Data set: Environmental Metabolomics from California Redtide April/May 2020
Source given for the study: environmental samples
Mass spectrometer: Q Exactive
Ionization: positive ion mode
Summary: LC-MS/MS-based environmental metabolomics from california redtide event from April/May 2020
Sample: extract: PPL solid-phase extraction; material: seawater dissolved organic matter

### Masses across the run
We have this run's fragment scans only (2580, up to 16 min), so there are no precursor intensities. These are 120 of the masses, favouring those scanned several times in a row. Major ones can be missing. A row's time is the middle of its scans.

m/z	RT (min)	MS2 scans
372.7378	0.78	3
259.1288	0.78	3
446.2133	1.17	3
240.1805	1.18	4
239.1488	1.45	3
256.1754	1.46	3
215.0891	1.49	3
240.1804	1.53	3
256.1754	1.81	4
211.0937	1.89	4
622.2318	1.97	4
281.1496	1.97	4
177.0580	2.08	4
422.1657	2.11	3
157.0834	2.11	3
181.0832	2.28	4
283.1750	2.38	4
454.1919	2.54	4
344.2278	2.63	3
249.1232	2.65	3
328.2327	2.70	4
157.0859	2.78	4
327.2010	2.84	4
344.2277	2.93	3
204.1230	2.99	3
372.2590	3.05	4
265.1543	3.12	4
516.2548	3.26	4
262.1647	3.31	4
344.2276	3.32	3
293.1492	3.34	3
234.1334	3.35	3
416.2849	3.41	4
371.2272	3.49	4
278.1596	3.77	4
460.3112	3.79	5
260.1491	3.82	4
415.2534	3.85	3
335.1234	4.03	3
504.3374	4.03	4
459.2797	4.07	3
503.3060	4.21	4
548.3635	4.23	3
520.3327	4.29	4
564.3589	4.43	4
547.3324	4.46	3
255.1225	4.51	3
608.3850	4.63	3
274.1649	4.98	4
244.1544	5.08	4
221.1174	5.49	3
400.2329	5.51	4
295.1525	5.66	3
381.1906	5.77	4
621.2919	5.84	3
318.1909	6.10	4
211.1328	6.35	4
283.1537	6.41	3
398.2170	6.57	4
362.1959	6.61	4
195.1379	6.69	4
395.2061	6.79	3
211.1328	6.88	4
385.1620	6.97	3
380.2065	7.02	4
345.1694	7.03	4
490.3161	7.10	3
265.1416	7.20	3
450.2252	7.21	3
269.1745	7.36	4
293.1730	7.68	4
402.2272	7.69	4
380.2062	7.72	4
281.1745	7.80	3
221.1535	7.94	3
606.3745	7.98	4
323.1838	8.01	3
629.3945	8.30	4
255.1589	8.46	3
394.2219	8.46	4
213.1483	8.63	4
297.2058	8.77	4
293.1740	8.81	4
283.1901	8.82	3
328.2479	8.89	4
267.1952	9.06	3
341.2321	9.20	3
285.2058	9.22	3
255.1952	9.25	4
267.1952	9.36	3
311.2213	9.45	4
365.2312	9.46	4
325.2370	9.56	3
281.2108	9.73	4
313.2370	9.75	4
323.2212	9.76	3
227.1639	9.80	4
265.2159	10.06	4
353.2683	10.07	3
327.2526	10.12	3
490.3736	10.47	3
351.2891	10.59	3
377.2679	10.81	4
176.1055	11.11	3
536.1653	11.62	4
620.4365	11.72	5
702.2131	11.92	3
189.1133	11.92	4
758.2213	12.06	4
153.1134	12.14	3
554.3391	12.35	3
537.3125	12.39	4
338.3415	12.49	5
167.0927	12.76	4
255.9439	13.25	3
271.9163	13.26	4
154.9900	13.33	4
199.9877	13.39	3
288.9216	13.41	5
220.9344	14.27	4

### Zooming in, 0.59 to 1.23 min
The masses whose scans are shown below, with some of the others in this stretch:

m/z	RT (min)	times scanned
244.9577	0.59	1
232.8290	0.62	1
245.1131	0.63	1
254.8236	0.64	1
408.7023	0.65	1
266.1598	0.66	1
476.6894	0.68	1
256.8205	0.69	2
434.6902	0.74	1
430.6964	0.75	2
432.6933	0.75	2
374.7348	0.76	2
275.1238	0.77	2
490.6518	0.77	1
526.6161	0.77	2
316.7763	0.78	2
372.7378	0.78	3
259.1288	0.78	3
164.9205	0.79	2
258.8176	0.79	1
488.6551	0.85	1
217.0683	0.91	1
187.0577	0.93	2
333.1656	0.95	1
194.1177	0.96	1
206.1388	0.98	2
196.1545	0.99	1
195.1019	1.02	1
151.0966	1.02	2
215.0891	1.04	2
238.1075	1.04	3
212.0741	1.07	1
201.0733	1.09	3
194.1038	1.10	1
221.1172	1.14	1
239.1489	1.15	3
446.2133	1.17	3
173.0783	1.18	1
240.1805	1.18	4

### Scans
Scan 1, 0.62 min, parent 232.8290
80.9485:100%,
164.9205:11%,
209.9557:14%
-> Reads as inorganic or metal-containing ion. Confidence 0.80.

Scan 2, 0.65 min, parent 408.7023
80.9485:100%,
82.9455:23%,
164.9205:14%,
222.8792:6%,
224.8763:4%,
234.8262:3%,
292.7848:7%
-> Reads as inorganic or metal-containing ion. Confidence 0.80.

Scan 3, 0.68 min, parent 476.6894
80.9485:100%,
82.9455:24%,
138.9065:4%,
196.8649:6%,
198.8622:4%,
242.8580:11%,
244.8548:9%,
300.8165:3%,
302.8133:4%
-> Reads as inorganic or metal-containing ion. Confidence 0.80.

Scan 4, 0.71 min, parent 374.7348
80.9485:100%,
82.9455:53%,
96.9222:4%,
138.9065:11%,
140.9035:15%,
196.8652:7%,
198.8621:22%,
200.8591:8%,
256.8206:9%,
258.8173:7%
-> Reads as inorganic or metal-containing ion. Confidence 0.80.

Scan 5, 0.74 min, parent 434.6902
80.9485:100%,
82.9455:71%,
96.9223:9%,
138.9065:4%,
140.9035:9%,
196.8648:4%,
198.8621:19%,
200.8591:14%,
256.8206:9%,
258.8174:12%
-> Reads as inorganic or metal-containing ion. Confidence 0.80.

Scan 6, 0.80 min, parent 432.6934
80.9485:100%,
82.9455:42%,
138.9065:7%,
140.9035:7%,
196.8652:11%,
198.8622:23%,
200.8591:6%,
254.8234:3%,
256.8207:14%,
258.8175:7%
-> Reads as inorganic or metal-containing ion. Confidence 0.80.

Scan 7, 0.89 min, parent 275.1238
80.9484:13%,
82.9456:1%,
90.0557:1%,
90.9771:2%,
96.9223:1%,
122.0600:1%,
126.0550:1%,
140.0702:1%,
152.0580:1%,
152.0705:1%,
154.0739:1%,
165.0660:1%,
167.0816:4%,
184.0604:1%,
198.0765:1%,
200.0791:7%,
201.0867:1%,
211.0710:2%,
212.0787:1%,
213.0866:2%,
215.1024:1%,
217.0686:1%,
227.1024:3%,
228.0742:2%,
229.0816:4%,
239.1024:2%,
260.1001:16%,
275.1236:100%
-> Ion C11H19N2O6+, likely [M+H]+ of C11H18N2O6; structure open. Confidence 0.92. Likely class: Carboxylic acids and derivatives.
Annotated peaks: 90.0557: C3H8NO2+; 122.0600: C7H8NO+; 140.0702: C7H10NO2+; 167.0816: C8H11N2O2+; 184.0604: C8H10NO4+ (loss of C3H9NO2); 198.0765: C9H12NO4+ (loss of C2H7NO2); 200.0791: C8H12N2O4+•; 201.0867: C8H13N2O4+ (loss of C3H6O2); 211.0710: C9H11N2O4+; 213.0866: C9H13N2O4+ (loss of C2H6O2); 215.1024: C9H15N2O4+ (loss of C2H4O2); 227.1024: C10H15N2O4+ (loss of CH4O2); 228.0742: C9H12N2O5+•; 229.0816: C9H13N2O5+ (loss of C2H6O); 239.1024: C11H15N2O4+ (loss of 2 H2O); 260.1001: C10H16N2O6+•; 275.1236: C11H19N2O6+ precursor

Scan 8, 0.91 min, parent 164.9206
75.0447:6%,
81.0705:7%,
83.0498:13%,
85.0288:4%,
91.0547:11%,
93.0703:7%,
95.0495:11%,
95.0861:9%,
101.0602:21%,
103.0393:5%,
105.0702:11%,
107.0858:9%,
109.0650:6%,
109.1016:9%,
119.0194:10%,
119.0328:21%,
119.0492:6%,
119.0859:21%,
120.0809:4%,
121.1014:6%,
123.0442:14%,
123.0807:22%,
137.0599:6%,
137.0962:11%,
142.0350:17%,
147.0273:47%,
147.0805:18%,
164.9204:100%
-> No annotation.

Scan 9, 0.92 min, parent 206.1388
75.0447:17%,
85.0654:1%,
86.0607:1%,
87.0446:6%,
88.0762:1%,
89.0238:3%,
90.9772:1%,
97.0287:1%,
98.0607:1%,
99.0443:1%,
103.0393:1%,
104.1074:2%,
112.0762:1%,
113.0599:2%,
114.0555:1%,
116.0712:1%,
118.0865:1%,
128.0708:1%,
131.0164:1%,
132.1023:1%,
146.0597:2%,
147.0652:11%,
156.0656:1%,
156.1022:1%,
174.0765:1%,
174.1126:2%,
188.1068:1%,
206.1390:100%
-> The ion is C9H20NO4+. Confidence 0.98.
Annotated peaks: 75.0447: C3H7O2+; 85.0654: C5H9O+; 86.0607: C4H8NO+; 87.0446: C4H7O2+; 88.0762: C4H10NO+; 89.0238: C3H5O3+; 98.0607: C5H8NO+; 99.0443: C5H7O2+; 103.0393: C4H7O3+; 104.1074: C5H14NO+; 112.0762: C6H10NO+; 113.0599: C6H9O2+; 118.0865: C5H12NO2+ (loss of C4H8O2); 132.1023: C6H14NO2+ (loss of C3H6O2); 147.0652: C6H11O4+ (loss of C3H9N); 174.1126: C8H16NO3+ (loss of CH4O); 206.1390: C9H20NO4+ precursor

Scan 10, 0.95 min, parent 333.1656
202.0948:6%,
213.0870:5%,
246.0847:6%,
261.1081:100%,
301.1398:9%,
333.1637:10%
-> Tentative composition C14H25N2O7+. This ion alone may not settle the call. Confidence 0.64.
Annotated peaks: 213.0870: C9H13N2O4+; 261.1081: C10H17N2O6+ (loss of C4H8O); 301.1398: C13H21N2O6+ (loss of CH4O); 333.1637: C14H25N2O7+ precursor

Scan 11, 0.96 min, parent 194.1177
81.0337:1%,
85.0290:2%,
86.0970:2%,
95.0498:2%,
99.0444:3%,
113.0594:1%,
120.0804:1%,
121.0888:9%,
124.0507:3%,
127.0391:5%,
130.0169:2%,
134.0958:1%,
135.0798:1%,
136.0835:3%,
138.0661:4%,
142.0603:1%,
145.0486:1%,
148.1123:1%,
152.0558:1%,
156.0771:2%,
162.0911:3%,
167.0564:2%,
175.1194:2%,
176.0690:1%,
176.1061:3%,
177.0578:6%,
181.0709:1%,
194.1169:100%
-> Precursor loses CH4O to 162.0911, CH2O2 to 148.1123. By mass alone: 148.1123 C10H14N+, 138.0661 C6H8N3O+, 124.0507 C5H6N3O+, 99.0444 C5H7O2+, 95.0498 C6H7O+, 86.0970 C5H12N+, 85.0290 C4H5O2+, 81.0337 C5H5O+.

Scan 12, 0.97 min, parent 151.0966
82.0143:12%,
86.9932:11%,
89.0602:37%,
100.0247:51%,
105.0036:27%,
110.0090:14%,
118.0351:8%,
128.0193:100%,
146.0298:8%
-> The ion is C6H15O4+. Much of the strong signal is not assigned to this ion.

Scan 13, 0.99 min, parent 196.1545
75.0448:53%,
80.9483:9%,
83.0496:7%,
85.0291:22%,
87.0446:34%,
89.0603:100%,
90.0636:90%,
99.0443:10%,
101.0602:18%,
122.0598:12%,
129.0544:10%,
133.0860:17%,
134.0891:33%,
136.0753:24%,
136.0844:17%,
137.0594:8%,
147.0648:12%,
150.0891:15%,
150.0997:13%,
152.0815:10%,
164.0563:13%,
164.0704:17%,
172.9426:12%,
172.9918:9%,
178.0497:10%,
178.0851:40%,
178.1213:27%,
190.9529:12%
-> Tentative composition C8H22NO4+.

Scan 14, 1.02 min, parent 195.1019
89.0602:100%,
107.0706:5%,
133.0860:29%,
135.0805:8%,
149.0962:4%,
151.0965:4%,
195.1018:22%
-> Ion C11H15O3+, likely [M+H]+ of C11H14O3; structure open. Confidence 0.85.
Annotated peaks: 107.0706: C4H11O3+ (loss of C7H4); 195.1018: C11H15O3+ precursor

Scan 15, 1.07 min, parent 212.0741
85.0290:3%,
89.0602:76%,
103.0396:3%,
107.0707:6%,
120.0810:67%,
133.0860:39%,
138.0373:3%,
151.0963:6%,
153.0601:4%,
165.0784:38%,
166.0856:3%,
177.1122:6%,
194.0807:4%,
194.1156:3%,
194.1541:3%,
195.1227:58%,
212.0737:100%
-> By mass alone: 120.0810 C8H10N+.

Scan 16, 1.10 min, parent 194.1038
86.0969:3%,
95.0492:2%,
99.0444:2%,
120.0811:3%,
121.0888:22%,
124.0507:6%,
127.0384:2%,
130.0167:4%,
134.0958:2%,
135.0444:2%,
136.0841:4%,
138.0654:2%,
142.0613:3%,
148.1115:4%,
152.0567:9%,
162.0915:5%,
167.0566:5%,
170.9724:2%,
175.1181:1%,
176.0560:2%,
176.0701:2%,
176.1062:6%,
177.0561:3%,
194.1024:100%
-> Tentative composition C8H12N5O+. This spectrum alone may not be enough to confirm it.

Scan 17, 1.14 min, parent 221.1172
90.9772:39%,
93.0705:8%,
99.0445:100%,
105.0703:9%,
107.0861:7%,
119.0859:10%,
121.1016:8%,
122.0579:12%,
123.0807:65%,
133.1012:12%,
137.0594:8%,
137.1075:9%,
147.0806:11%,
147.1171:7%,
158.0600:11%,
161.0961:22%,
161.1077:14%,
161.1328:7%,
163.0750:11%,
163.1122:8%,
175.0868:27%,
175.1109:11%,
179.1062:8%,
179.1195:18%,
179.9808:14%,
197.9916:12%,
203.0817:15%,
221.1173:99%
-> Ion C13H17O3+, likely [M+H]+ of C13H16O3; structure open. Confidence 0.81.
Annotated peaks: 93.0705: C7H9+; 99.0445: C5H7O2+; 105.0703: C8H9+; 107.0861: C8H11+; 119.0859: C9H11+; 137.0594: C8H9O2+ (loss of C5H8O); 147.0806: C10H11O+ (loss of C3H6O2); 147.1171: C11H15+ (loss of C2H2O3); 161.0961: C11H13O+ (loss of C2H4O2); 163.0750: C10H11O2+ (loss of C3H6O); 163.1122: C11H15O+ (loss of C2H2O2); 179.1062: C11H15O2+ (loss of C2H2O); 221.1173: C13H17O3+ precursor

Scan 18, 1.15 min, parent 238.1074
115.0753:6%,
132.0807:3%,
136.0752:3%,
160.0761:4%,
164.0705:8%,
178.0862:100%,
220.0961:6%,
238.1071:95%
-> Ion C12H16NO4+, likely [M+H]+ of C12H15NO4; structure open. Confidence 0.86.
Annotated peaks: 115.0753: C6H11O2+; 164.0705: C9H10NO2+ (loss of C3H6O2); 178.0862: C10H12NO2+ (loss of C2H4O2); 238.1071: C12H16NO4+ precursor

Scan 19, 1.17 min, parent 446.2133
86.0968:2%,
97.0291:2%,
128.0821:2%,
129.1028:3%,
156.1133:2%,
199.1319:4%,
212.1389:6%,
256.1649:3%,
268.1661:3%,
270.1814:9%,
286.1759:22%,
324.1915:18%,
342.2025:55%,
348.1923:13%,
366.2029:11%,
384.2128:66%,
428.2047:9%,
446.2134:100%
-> Ranked ion formulas (unconfirmed): C19H32N3O9+ 0.75. The first would be C19H31N3O9 as [M+H]+. Assuming C19H32N3O9+: fragments: 428.2047 C19H30N3O8+, 384.2128 C18H30N3O6+, 366.2029 C18H28N3O5+, 348.1923 C18H26N3O4+, 342.2025 C16H28N3O5+, 324.1915 C16H26N3O4+, 286.1759 C13H24N3O4+, 270.1814 C13H24N3O3+, 129.1028 C6H13N2O+. Precursor loses H2O to 428.2047, C6H8O6 to 270.1814.

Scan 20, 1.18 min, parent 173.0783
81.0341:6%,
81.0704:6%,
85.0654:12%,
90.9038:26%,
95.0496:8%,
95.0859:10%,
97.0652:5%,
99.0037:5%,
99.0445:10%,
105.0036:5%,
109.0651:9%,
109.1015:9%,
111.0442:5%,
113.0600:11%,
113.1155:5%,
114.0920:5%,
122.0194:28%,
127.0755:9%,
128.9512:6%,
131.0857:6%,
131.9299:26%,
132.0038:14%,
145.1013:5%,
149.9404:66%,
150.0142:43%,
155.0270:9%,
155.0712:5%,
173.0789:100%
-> Tentative composition C6H14NaO4+. This scan alone may not settle the call. Much of the strong signal is not assigned to this ion.

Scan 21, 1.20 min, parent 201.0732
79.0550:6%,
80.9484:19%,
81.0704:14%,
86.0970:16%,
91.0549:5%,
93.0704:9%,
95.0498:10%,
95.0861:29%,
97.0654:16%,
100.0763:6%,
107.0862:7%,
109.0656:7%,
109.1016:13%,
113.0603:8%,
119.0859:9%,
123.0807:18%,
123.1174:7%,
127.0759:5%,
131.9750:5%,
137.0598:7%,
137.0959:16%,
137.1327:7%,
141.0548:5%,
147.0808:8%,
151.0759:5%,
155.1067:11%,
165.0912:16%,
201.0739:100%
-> By mass alone: 91.0549 C7H7+.

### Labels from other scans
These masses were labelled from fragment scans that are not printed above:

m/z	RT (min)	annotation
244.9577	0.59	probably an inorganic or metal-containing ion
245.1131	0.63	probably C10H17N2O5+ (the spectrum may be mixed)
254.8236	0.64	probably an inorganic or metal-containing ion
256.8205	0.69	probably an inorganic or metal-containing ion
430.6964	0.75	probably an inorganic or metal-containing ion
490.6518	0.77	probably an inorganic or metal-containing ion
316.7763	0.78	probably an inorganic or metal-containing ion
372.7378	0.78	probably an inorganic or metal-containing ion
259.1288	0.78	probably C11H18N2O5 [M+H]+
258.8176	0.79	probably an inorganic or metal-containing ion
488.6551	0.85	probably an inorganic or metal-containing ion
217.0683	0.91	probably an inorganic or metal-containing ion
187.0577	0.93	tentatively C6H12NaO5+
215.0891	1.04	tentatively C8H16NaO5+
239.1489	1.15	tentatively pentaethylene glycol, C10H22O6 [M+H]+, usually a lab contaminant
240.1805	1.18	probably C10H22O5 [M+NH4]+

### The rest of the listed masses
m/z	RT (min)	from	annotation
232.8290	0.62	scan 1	probably an inorganic or metal-containing ion
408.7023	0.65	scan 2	probably an inorganic or metal-containing ion
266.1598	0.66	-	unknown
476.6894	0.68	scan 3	probably an inorganic or metal-containing ion
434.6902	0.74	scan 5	probably an inorganic or metal-containing ion
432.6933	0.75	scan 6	probably an inorganic or metal-containing ion
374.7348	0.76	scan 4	probably an inorganic or metal-containing ion
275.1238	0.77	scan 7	probably C11H18N2O6 [M+H]+
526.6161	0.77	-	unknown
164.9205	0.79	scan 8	unknown
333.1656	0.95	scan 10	tentatively C14H25N2O7+
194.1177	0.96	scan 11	unknown
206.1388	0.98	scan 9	C9H20NO4+
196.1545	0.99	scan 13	tentatively C8H22NO4+
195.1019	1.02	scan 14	probably C11H14O3 [M+H]+
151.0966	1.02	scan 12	probably C6H15O4+ (the spectrum may be mixed)
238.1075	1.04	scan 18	probably C12H15NO4 [M+H]+
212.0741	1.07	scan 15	unknown
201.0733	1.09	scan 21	unknown
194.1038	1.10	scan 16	tentatively C8H12N5O+
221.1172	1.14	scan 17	probably C13H16O3 [M+H]+
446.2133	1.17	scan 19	unknown
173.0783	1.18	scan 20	tentatively C6H14NaO4+ (the spectrum may be mixed)